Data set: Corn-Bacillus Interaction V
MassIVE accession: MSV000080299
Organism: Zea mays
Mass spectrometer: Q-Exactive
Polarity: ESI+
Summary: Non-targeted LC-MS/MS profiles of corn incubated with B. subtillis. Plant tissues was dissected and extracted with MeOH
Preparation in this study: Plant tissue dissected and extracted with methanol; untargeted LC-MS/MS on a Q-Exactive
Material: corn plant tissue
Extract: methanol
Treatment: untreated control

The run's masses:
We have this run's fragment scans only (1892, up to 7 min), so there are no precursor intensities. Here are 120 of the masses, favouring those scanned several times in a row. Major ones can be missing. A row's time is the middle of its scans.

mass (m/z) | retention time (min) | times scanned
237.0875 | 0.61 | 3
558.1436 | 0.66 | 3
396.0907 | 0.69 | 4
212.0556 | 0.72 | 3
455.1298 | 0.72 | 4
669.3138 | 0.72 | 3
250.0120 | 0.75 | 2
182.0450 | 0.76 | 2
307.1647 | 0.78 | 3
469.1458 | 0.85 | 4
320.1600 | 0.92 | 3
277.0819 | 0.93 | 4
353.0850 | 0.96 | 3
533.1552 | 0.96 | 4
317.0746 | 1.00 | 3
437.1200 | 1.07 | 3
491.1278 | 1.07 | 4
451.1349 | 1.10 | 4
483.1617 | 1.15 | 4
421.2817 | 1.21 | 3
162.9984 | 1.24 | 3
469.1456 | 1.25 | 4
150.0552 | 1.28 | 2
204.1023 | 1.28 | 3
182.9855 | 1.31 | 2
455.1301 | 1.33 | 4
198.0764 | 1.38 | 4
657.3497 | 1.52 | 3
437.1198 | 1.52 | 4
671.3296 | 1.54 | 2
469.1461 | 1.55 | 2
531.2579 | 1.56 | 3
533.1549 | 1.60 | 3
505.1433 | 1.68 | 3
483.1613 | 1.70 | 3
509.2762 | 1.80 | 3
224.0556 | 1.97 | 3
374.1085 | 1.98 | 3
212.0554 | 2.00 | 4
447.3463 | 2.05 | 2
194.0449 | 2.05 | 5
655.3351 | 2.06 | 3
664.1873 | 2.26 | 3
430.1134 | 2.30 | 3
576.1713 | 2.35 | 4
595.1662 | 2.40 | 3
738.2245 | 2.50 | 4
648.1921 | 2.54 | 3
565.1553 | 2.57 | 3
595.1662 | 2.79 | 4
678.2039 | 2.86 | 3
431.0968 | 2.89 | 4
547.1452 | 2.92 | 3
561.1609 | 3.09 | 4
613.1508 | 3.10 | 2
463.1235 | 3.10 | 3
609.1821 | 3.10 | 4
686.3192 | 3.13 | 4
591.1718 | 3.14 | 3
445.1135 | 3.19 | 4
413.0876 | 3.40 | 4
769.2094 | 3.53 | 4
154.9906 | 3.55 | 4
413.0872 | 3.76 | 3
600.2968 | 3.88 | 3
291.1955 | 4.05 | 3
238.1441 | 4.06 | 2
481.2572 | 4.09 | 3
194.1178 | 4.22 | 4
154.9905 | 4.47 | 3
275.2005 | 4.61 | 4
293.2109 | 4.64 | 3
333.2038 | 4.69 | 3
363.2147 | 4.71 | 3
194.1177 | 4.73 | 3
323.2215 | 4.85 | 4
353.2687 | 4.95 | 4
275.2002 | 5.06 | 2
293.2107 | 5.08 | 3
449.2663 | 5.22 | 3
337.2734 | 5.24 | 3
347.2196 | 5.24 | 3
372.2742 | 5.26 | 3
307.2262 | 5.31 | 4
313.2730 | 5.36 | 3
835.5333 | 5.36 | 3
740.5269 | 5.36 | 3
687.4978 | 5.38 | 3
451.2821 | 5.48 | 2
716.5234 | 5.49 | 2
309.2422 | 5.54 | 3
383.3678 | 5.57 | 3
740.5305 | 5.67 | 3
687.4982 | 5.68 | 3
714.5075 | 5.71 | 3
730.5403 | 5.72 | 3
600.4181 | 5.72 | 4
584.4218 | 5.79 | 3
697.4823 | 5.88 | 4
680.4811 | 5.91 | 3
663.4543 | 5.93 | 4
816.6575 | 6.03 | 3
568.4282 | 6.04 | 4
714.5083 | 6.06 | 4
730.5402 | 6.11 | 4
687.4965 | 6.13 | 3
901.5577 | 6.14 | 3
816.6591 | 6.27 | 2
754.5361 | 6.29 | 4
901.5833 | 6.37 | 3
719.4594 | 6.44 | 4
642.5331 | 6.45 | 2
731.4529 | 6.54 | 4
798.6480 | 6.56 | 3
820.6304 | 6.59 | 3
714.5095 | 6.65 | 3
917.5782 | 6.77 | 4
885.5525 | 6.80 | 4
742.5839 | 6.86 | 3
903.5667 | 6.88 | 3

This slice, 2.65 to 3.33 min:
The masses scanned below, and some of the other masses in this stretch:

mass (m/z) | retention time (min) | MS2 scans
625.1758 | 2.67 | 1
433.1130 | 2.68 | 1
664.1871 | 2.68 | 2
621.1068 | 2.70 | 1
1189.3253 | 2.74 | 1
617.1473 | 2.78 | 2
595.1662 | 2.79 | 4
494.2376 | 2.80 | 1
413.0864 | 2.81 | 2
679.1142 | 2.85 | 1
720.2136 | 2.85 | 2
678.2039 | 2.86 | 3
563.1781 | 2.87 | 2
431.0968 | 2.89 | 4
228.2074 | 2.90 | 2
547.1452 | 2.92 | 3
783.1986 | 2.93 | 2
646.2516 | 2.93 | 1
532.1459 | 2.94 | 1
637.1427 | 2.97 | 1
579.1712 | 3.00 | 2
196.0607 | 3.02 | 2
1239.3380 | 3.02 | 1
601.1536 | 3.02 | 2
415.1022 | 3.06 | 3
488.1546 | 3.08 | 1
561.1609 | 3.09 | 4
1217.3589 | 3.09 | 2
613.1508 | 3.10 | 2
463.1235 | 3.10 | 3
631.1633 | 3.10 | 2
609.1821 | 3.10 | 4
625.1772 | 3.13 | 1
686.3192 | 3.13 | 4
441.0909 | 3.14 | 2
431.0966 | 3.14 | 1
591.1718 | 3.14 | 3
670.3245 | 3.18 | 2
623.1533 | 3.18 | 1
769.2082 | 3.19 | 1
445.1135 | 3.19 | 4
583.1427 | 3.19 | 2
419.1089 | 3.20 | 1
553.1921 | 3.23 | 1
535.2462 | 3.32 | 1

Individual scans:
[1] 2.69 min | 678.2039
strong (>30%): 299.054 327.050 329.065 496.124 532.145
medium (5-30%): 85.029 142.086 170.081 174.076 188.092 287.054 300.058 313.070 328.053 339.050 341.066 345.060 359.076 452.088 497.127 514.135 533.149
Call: Ion C31H36NO16+, likely [M+H]+ of C31H35NO16; structure open.
Peak assignments:
- 85.029 C4H5O2+
- 142.086 C7H12NO2+
- 170.081 C8H12NO3+
- 174.076 C7H12NO4+
- 188.092 C8H14NO4+
- 287.054 C15H11O6+
- 299.054 C16H11O6+
- 313.070 C17H13O6+
- 327.050 C17H11O7+
- 329.065 C17H13O7+
- 339.050 C18H11O7+
- 341.066 C18H13O7+
- 345.060 C17H13O8+
- 359.076 C18H15O8+
- 496.124 C25H22NO10+
- 514.135 C25H24NO11+
- 532.145 C25H26NO12+

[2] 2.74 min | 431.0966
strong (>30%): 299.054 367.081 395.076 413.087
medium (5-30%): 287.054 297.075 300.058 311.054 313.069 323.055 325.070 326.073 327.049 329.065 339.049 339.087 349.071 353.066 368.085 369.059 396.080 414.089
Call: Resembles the [M+H-H2O]+ spectrum of a known compound (O=C1c2c(O)cc(O)cc2OC(c2ccc(O)c(OC3OC(CO)C(O)C(O)C3O)c2)C1O, m/z 449.1078); the precursor differs by -H2O. That gives C21H19O10+. Treat the relationship as a lead only.
Peak assignments:
- 287.054 C15H11O6+
- 297.075 C17H13O5+
- 299.054 C16H11O6+
- 311.054 C17H11O6+
- 313.069 C17H13O6+
- 325.070 C18H13O6+
- 327.049 C17H11O7+
- 329.065 C17H13O7+
- 339.087 C19H15O6+ (loss of C2H4O4)
- 349.071 C20H13O6+
- 353.066 C19H13O7+ (loss of C2H6O3)
- 367.081 C20H15O7+ (loss of CH2O2 + H2O)
- 395.076 C21H15O8+ (loss of 2 H2O)
- 413.087 C21H17O9+ (loss of H2O)

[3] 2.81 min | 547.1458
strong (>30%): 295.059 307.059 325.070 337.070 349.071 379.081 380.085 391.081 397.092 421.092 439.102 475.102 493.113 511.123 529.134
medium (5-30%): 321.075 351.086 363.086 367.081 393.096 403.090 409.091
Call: Ion formula C26H27O13+; adduct and structure open.
Peak assignments:
- 295.059 C17H11O5+
- 307.059 C18H11O5+
- 321.075 C19H13O5+
- 325.070 C18H13O6+
- 337.070 C19H13O6+
- 349.071 C20H13O6+
- 351.086 C20H15O6+
- 363.086 C21H15O6+
- 367.081 C20H15O7+
- 379.081 C21H15O7+
- 393.096 C22H17O7+
- 397.092 C21H17O8+
- 409.091 C22H17O8+
- 421.092 C23H17O8+
- 439.102 C23H19O9+
- 475.102 C26H19O9+
- 493.113 C26H21O10+ (loss of 3 H2O)
- 511.123 C26H23O11+ (loss of 2 H2O)
- 529.134 C26H25O12+ (loss of H2O)

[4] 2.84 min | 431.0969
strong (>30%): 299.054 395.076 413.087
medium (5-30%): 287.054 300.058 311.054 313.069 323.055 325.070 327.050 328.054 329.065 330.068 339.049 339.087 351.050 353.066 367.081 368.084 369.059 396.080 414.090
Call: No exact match. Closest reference: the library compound, O=C1c2c(O)cc(O)cc2OC(c2ccc(O)c(OC3OC(CO)C(O)C(O)C3O)c2)C1O ([M+H-H2O]+ 449.1078), shifted by -18.0106 (-H2O). Ion formula C21H19O10+. Treat the relationship as a lead only.
Peak assignments:
- 287.054 C15H11O6+
- 299.054 C16H11O6+
- 311.054 C17H11O6+
- 313.069 C17H13O6+
- 325.070 C18H13O6+
- 327.050 C17H11O7+
- 329.065 C17H13O7+
- 339.087 C19H15O6+ (loss of C2H4O4)
- 353.066 C19H13O7+ (loss of C2H6O3)
- 367.081 C20H15O7+ (loss of CH2O2 + H2O)
- 395.076 C21H15O8+ (loss of 2 H2O)
- 413.087 C21H17O9+ (loss of H2O)

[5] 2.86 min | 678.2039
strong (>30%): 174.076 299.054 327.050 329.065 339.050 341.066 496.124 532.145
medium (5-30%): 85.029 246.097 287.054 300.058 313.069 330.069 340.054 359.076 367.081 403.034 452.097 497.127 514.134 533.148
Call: Ion C31H36NO16+, likely [M+H]+ of C31H35NO16; structure open.
Peak assignments:
- 85.029 C4H5O2+
- 174.076 C7H12NO4+
- 246.097 C10H16NO6+
- 287.054 C15H11O6+
- 299.054 C16H11O6+
- 313.069 C17H13O6+
- 327.050 C17H11O7+
- 329.065 C17H13O7+
- 339.050 C18H11O7+
- 341.066 C18H13O7+
- 359.076 C18H15O8+
- 367.081 C20H15O7+
- 403.034 C11H15O16+
- 452.097 C23H18NO9+
- 496.124 C25H22NO10+
- 514.134 C25H24NO11+
- 532.145 C25H26NO12+

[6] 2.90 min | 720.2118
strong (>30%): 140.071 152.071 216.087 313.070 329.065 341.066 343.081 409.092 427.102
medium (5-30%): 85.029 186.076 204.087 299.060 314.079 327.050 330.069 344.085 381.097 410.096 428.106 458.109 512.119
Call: C25H42N3O19S+ fits the precursor's mass; [M+H]+ of C25H41N3O19S. Structure not assigned.
Peak assignments:
- 85.029 C4H5O2+
- 140.071 C7H10NO2+
- 152.071 C8H10NO2+
- 186.076 C8H12NO4+
- 204.087 C8H14NO5+
- 216.087 C9H14NO5+
- 314.079 C12H16N3O5S+
- 427.102 C14H23N2O11S+

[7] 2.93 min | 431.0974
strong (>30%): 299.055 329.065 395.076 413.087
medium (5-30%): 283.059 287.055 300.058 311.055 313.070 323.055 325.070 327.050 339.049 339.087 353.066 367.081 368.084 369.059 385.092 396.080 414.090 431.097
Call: Level 3: related to the [M+H-H2O]+ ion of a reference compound, O=C1c2c(O)cc(O)cc2OC(c2ccc(O)c(OC3OC(CO)C(O)C(O)C3O)c2)C1O, with -H2O (-18.0106 Da). That gives C21H19O10+. The formula is firmer than the structure.
Peak assignments:
- 283.059 C16H11O5+
- 287.055 C15H11O6+
- 299.055 C16H11O6+
- 311.055 C17H11O6+
- 313.070 C17H13O6+
- 325.070 C18H13O6+
- 327.050 C17H11O7+
- 329.065 C17H13O7+
- 339.087 C19H15O6+ (loss of C2H4O4)
- 353.066 C19H13O7+ (loss of C2H6O3)
- 367.081 C20H15O7+ (loss of CH2O2 + H2O)
- 395.076 C21H15O8+ (loss of 2 H2O)
- 413.087 C21H17O9+ (loss of H2O)
- 431.097 C21H19O10+ (precursor)

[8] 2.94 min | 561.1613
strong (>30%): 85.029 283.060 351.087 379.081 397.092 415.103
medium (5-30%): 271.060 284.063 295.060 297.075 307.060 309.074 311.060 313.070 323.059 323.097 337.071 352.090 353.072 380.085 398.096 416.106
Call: cassiaoccidentalin A, CC1OC(c2c(O)cc3oc(-c4ccc(O)cc4)cc(=O)c3c2O)C(OC2OC(C)C(O)C(O)C2O)C(=O)C1O or a close isomer (C27H28O13, [M+H]+). Likely class: Flavonoids.
Peak assignments:
- 85.029 C4H5O2+
- 271.060 C15H11O5+
- 283.060 C16H11O5+
- 295.060 C17H11O5+
- 297.075 C17H13O5+
- 307.060 C18H11O5+
- 309.074 C18H13O5+
- 311.060 C10H15O11+
- 313.070 C17H13O6+
- 323.097 C12H19O10+
- 337.071 C19H13O6+
- 351.087 C20H15O6+
- 353.072 C12H17O12+
- 379.081 C21H15O7+
- 397.092 C21H17O8+
- 415.103 C21H19O9+
Ranked candidates for C27H28O13 [M+H]+:
- cassiaoccidentalin A, CC1OC(c2c(O)cc3oc(-c4ccc(O)cc4)cc(=O)c3c2O)C(OC2OC(C)C(O)C(O)C2O)C(=O)C1O 0.17
- CC1OC(c2c(O)cc(O)c3c(=O)cc(-c4ccc(O)cc4)oc23)C(OC2OC(C)C(O)C(O)C2O)C(=O)C1O 0.04
- not listed 0.79

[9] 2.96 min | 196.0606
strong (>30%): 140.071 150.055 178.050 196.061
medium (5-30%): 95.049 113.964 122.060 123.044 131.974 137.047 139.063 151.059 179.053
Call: Ion C9H10NO4+, likely [M+H]+ of C9H9NO4; structure open.
Peak assignments:
- 95.049 C6H7O+
- 122.060 C7H8NO+ (loss of C2H2O3)
- 123.044 C7H7O2+ (loss of C2H3NO2)
- 140.071 C7H10NO2+ (loss of C2O2)
- 150.055 C8H8NO2+ (loss of CH2O2)
- 178.050 C9H8NO3+ (loss of H2O)
- 196.061 C9H10NO4+ (precursor)
Ranked candidates for C9H9NO4 [M+H]+:
- 2-Hydroxy-7-methoxy-2H-1,4-benzoxazin-3(4H)-one, COc1ccc2c(c1)OC(O)C(=O)N2 0.42
- not listed 0.58

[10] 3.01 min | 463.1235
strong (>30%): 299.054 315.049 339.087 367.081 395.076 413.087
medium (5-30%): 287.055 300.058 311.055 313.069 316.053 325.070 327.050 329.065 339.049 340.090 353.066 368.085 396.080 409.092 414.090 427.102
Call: Ion formula C22H23O11+; adduct and structure open.
Peak assignments:
- 287.055 C15H11O6+
- 299.054 C16H11O6+
- 311.055 C17H11O6+
- 315.049 C16H11O7+
- 325.070 C18H13O6+
- 327.050 C17H11O7+
- 329.065 C17H13O7+
- 339.087 C19H15O6+
- 353.066 C19H13O7+
- 367.081 C20H15O7+
- 395.076 C21H15O8+
- 409.092 C22H17O8+ (loss of 3 H2O)
- 413.087 C21H17O9+
- 427.102 C22H19O9+ (loss of 2 H2O)

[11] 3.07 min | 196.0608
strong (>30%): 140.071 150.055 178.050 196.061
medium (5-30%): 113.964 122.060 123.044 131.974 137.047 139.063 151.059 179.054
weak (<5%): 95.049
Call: Ion C9H10NO4+, likely [M+H]+ of C9H9NO4; structure open.
Peak assignments:
- 95.049 C6H7O+
- 122.060 C7H8NO+ (loss of C2H2O3)
- 123.044 C7H7O2+ (loss of C2H3NO2)
- 140.071 C7H10NO2+ (loss of C2O2)
- 150.055 C8H8NO2+ (loss of CH2O2)
- 178.050 C9H8NO3+ (loss of H2O)
- 196.061 C9H10NO4+ (precursor)
Ranked candidates for C9H9NO4 [M+H]+:
- 2-Hydroxy-7-methoxy-2H-1,4-benzoxazin-3(4H)-one, COc1ccc2c(c1)OC(O)C(=O)N2 0.42
- not listed 0.58

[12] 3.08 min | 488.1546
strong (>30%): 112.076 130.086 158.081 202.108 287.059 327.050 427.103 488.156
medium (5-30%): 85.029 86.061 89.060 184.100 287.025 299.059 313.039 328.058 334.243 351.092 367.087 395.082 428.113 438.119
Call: Small ions: 130.086 C6H12NO2+, 112.076 C6H10NO+, 89.060 C4H9O2+, 86.061 C4H8NO+. Commonly read as 89.060 (polyethylene glycol unit), though other structures fit.

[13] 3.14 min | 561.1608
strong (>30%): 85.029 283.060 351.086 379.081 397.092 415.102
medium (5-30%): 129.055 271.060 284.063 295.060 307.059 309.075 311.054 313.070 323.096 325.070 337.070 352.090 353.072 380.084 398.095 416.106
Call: cassiaoccidentalin A, CC1OC(c2c(O)cc3oc(-c4ccc(O)cc4)cc(=O)c3c2O)C(OC2OC(C)C(O)C(O)C2O)C(=O)C1O or a close isomer (C27H28O13, [M+H]+). Likely class: Flavonoids.
Peak assignments:
- 85.029 C4H5O2+
- 129.055 C6H9O3+
- 271.060 C15H11O5+
- 283.060 C16H11O5+
- 295.060 C17H11O5+
- 307.059 C18H11O5+
- 309.075 C18H13O5+
- 311.054 C17H11O6+
- 313.070 C17H13O6+
- 323.096 C12H19O10+
- 325.070 C18H13O6+
- 337.070 C19H13O6+
- 351.086 C20H15O6+
- 353.072 C12H17O12+
- 379.081 C21H15O7+
- 397.092 C21H17O8+
- 415.102 C21H19O9+
Ranked candidates for C27H28O13 [M+H]+:
- cassiaoccidentalin A, CC1OC(c2c(O)cc3oc(-c4ccc(O)cc4)cc(=O)c3c2O)C(OC2OC(C)C(O)C(O)C2O)C(=O)C1O 0.17
- CC1OC(c2c(O)cc(O)c3c(=O)cc(-c4ccc(O)cc4)oc23)C(OC2OC(C)C(O)C(O)C2O)C(=O)C1O 0.04
- not listed 0.79

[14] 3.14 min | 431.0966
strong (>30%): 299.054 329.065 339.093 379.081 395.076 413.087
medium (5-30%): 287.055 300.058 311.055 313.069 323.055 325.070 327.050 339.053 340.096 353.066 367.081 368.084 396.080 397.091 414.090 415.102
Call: Ion formula C21H19O10+; adduct and structure open. Possibly formed in the source.
Peak assignments:
- 287.055 C15H11O6+
- 299.054 C16H11O6+
- 311.055 C17H11O6+
- 313.069 C17H13O6+
- 323.055 C18H11O6+
- 325.070 C18H13O6+
- 327.050 C17H11O7+
- 329.065 C17H13O7+
- 353.066 C19H13O7+ (loss of C2H6O3)
- 367.081 C20H15O7+ (loss of CH2O2 + H2O)
- 395.076 C21H15O8+ (loss of 2 H2O)
- 413.087 C21H17O9+ (loss of H2O)

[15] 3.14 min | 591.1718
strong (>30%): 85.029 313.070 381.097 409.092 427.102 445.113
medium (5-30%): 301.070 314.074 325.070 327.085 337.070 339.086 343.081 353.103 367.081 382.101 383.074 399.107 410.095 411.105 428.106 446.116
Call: Ion C28H31O14+, likely [M+H]+ of C28H30O14; structure open.
Peak assignments:
- 85.029 C4H5O2+
- 301.070 C16H13O6+
- 313.070 C17H13O6+
- 325.070 C18H13O6+
- 327.085 C18H15O6+
- 337.070 C19H13O6+
- 339.086 C19H15O6+
- 343.081 C18H15O7+
- 353.103 C20H17O6+
- 367.081 C20H15O7+
- 381.097 C21H17O7+
- 399.107 C21H19O8+
- 409.092 C22H17O8+
- 427.102 C22H19O9+
- 445.113 C22H21O10+
Ranked candidates for C28H30O14 [M+H]+:
- COc1cc(-c2cc(=O)c3c(O)c(C4OC(C)C(O)C(=O)C4OC4OC(C)C(O)C(O)C4O)c(O)cc3o2)ccc1O (in silico) 0.13
- not listed 0.87

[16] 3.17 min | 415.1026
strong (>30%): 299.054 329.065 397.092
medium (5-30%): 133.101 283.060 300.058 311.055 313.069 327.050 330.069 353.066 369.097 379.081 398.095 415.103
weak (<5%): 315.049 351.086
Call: Ion formula C21H19O9+; adduct and structure open. Likely class: Flavonoids.
Peak assignments:
- 133.101 C10H13+
- 283.060 C16H11O5+
- 299.054 C16H11O6+
- 311.055 C17H11O6+
- 315.049 C16H11O7+
- 327.050 C17H11O7+ (loss of C4H8O2)
- 329.065 C17H13O7+ (loss of C4H6O2)
- 351.086 C20H15O6+ (loss of CH2O2 + H2O)
- 353.066 C19H13O7+ (loss of C2H6O2)
- 369.097 C20H17O7+ (loss of CH2O2)
- 379.081 C21H15O7+ (loss of 2 H2O)
- 397.092 C21H17O8+ (loss of H2O)
- 415.103 C21H19O9+ (precursor)

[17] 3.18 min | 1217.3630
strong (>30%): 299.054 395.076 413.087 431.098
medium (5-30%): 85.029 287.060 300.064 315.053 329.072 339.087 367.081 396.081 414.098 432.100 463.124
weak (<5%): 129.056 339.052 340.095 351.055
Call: Ion formula C56H65O30+; adduct and structure open.
Peak assignments:
- 85.029 C4H5O2+
- 287.060 C8H15O11+
- 299.054 C16H11O6+
- 300.064 C16H12O6+•
- 329.072 C10H17O12+
- 339.052 C18H11O7+
- 339.087 C19H15O6+
- 351.055 C12H15O12+
- 367.081 C20H15O7+
- 395.076 C21H15O8+
- 413.087 C21H17O9+
- 431.098 C21H19O10+
- 463.124 C22H23O11+

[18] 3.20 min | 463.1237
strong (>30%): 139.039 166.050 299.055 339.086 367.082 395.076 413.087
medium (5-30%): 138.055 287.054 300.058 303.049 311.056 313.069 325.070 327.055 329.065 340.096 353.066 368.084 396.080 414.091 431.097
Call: Ion formula C22H23O11+; adduct and structure open.
Peak assignments:
- 139.039 C7H7O3+
- 287.054 C15H11O6+
- 299.055 C16H11O6+
- 303.049 C15H11O7+
- 311.056 C17H11O6+
- 313.069 C17H13O6+
- 325.070 C18H13O6+
- 329.065 C17H13O7+
- 339.086 C19H15O6+
- 340.096 C19H16O6+•
- 353.066 C19H13O7+
- 367.082 C20H15O7+
- 395.076 C21H15O8+
- 413.087 C21H17O9+
- 431.097 C21H19O10+ (loss of CH4O)

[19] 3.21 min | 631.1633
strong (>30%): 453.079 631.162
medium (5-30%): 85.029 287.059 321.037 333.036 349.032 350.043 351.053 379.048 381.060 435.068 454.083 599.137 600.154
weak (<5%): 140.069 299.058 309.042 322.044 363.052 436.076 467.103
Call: Ion C28H32NaO15+, likely [M+Na]+ of C28H32O15; structure open.
Peak assignments:
- 85.029 C4H5O2+
- 299.058 C7H16NaO11+
- 309.042 C8H14NaO11+
- 321.037 C16H10NaO6+
- 333.036 C17H10NaO6+
- 349.032 C17H10NaO7+
- 351.053 C10H16NaO12+
- 363.052 C11H16NaO12+
- 379.048 C11H16NaO13+
- 435.068 C21H16NaO9+
- 453.079 C21H18NaO10+
- 599.137 C27H28NaO14+ (loss of CH4O)
- 631.162 C28H32NaO15+ (precursor)

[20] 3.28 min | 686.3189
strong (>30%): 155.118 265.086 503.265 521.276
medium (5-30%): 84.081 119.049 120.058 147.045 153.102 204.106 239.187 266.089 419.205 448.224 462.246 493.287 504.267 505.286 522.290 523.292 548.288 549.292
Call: Small ions: 155.118 C8H15N2O+, 153.102 C8H13N2O+, 84.081 C5H10N+. Commonly read as 84.081 (lysine or pipecolate immonium), though other structures fit. Ranked ion formulas (unconfirmed): C38H48N5O3S2+ 0.14.

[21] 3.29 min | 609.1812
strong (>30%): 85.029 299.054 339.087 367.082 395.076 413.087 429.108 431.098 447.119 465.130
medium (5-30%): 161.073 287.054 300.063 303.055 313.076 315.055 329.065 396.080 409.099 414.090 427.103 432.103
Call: Appears at about the same time as scan 19, and together they fit one molecule, C28H32O15, as [M+Na]+ there and [M+H]+ here. [M+H]+ of C28H32O15; a weak lead is Diosmin, COc1ccc(-c2cc(=O)c3c(O)cc(OC4OC(COC5OC(C)C(O)C(O)C5O)C(O)C(O)C4O)cc3o2)cc1O or something close to it.
Peak assignments:
- 85.029 C4H5O2+
- 287.054 C15H11O6+
- 299.054 C16H11O6+
- 300.063 C16H12O6+•
- 303.055 C8H15O12+
- 313.076 C10H17O11+
- 315.055 C9H15O12+
- 329.065 C17H13O7+
- 339.087 C19H15O6+
- 367.082 C20H15O7+
- 409.099 C15H21O13+
- 413.087 C21H17O9+
- 427.103 C22H19O9+
- 431.098 C21H19O10+

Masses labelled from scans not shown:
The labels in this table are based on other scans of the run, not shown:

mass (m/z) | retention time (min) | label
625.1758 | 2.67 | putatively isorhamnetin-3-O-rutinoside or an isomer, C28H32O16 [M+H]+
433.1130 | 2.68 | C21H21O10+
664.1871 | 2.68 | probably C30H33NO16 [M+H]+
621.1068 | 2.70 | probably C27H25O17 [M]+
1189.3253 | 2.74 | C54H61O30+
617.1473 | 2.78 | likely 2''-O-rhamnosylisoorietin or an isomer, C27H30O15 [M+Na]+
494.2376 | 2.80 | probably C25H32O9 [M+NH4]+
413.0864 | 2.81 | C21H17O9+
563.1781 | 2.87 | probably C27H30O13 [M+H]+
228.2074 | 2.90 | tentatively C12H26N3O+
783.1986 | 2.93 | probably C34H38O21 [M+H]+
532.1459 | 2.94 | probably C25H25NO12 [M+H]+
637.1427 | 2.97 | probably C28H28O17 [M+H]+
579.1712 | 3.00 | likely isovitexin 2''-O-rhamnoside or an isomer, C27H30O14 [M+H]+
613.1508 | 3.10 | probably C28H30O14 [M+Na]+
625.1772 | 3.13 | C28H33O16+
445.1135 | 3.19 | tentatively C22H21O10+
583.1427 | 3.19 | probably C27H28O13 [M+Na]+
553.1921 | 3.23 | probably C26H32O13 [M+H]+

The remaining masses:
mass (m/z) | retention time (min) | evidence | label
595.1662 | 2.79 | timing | probably [M+H]+ of the molecule that gives 617.1473 (likely 2''-O-rhamnosylisoorietin or an isomer)
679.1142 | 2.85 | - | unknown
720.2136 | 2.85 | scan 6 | probably C25H41N3O19S [M+H]+
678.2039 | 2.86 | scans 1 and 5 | probably C31H35NO16 [M+H]+
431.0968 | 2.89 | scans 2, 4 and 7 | C21H19O10+
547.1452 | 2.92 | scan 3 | C26H27O13+
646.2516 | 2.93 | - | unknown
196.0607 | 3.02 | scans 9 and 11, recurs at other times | probably C9H9NO4 [M+H]+ (perhaps background, or a peak's tail)
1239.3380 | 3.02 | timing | probably [2M+Na]+ of the molecule that gives 609.1821 (tentatively Diosmin or an isomer)
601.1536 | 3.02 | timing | probably [M+Na]+ of the molecule that gives 579.1712 (likely isovitexin 2''-O-rhamnoside or an isomer)
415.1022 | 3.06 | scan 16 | C21H19O9+
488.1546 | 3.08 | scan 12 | unknown
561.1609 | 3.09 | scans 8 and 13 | cassiaoccidentalin A or an isomer, C27H28O13 [M+H]+
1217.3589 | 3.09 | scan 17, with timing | probably [2M+H]+ of the molecule that gives 609.1821 (tentatively Diosmin or an isomer)
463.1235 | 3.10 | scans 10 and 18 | C22H23O11+
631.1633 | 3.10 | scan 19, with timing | probably [M+Na]+ of the molecule that gives 609.1821 (tentatively Diosmin or an isomer)
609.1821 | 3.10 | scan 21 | tentatively Diosmin or an isomer, C28H32O15 [M+H]+
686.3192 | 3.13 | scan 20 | unknown
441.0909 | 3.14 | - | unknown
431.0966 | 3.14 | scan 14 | C21H19O10+
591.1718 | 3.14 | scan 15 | probably C28H30O14 [M+H]+
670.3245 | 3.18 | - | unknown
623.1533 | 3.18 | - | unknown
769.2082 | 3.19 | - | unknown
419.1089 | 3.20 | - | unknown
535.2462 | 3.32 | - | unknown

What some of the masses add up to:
- At 2.78 min, 2 masses probably come from one molecule, likely 2''-O-rhamnosylisoorietin or an isomer (C27H30O15): 617.1473 [M+Na]+ and 595.1662 [M+H]+.
- At 3.00 min, 2 masses probably come from one molecule, likely isovitexin 2''-O-rhamnoside or an isomer (C27H30O14): 579.1712 [M+H]+ and 601.1536 [M+Na]+.
- At 3.10 min, 4 masses probably come from one molecule, tentatively Diosmin or an isomer (C28H32O15): 609.1821 [M+H]+, 631.1633 [M+Na]+, 1217.3589 [2M+H]+ and 1239.3380 [2M+Na]+.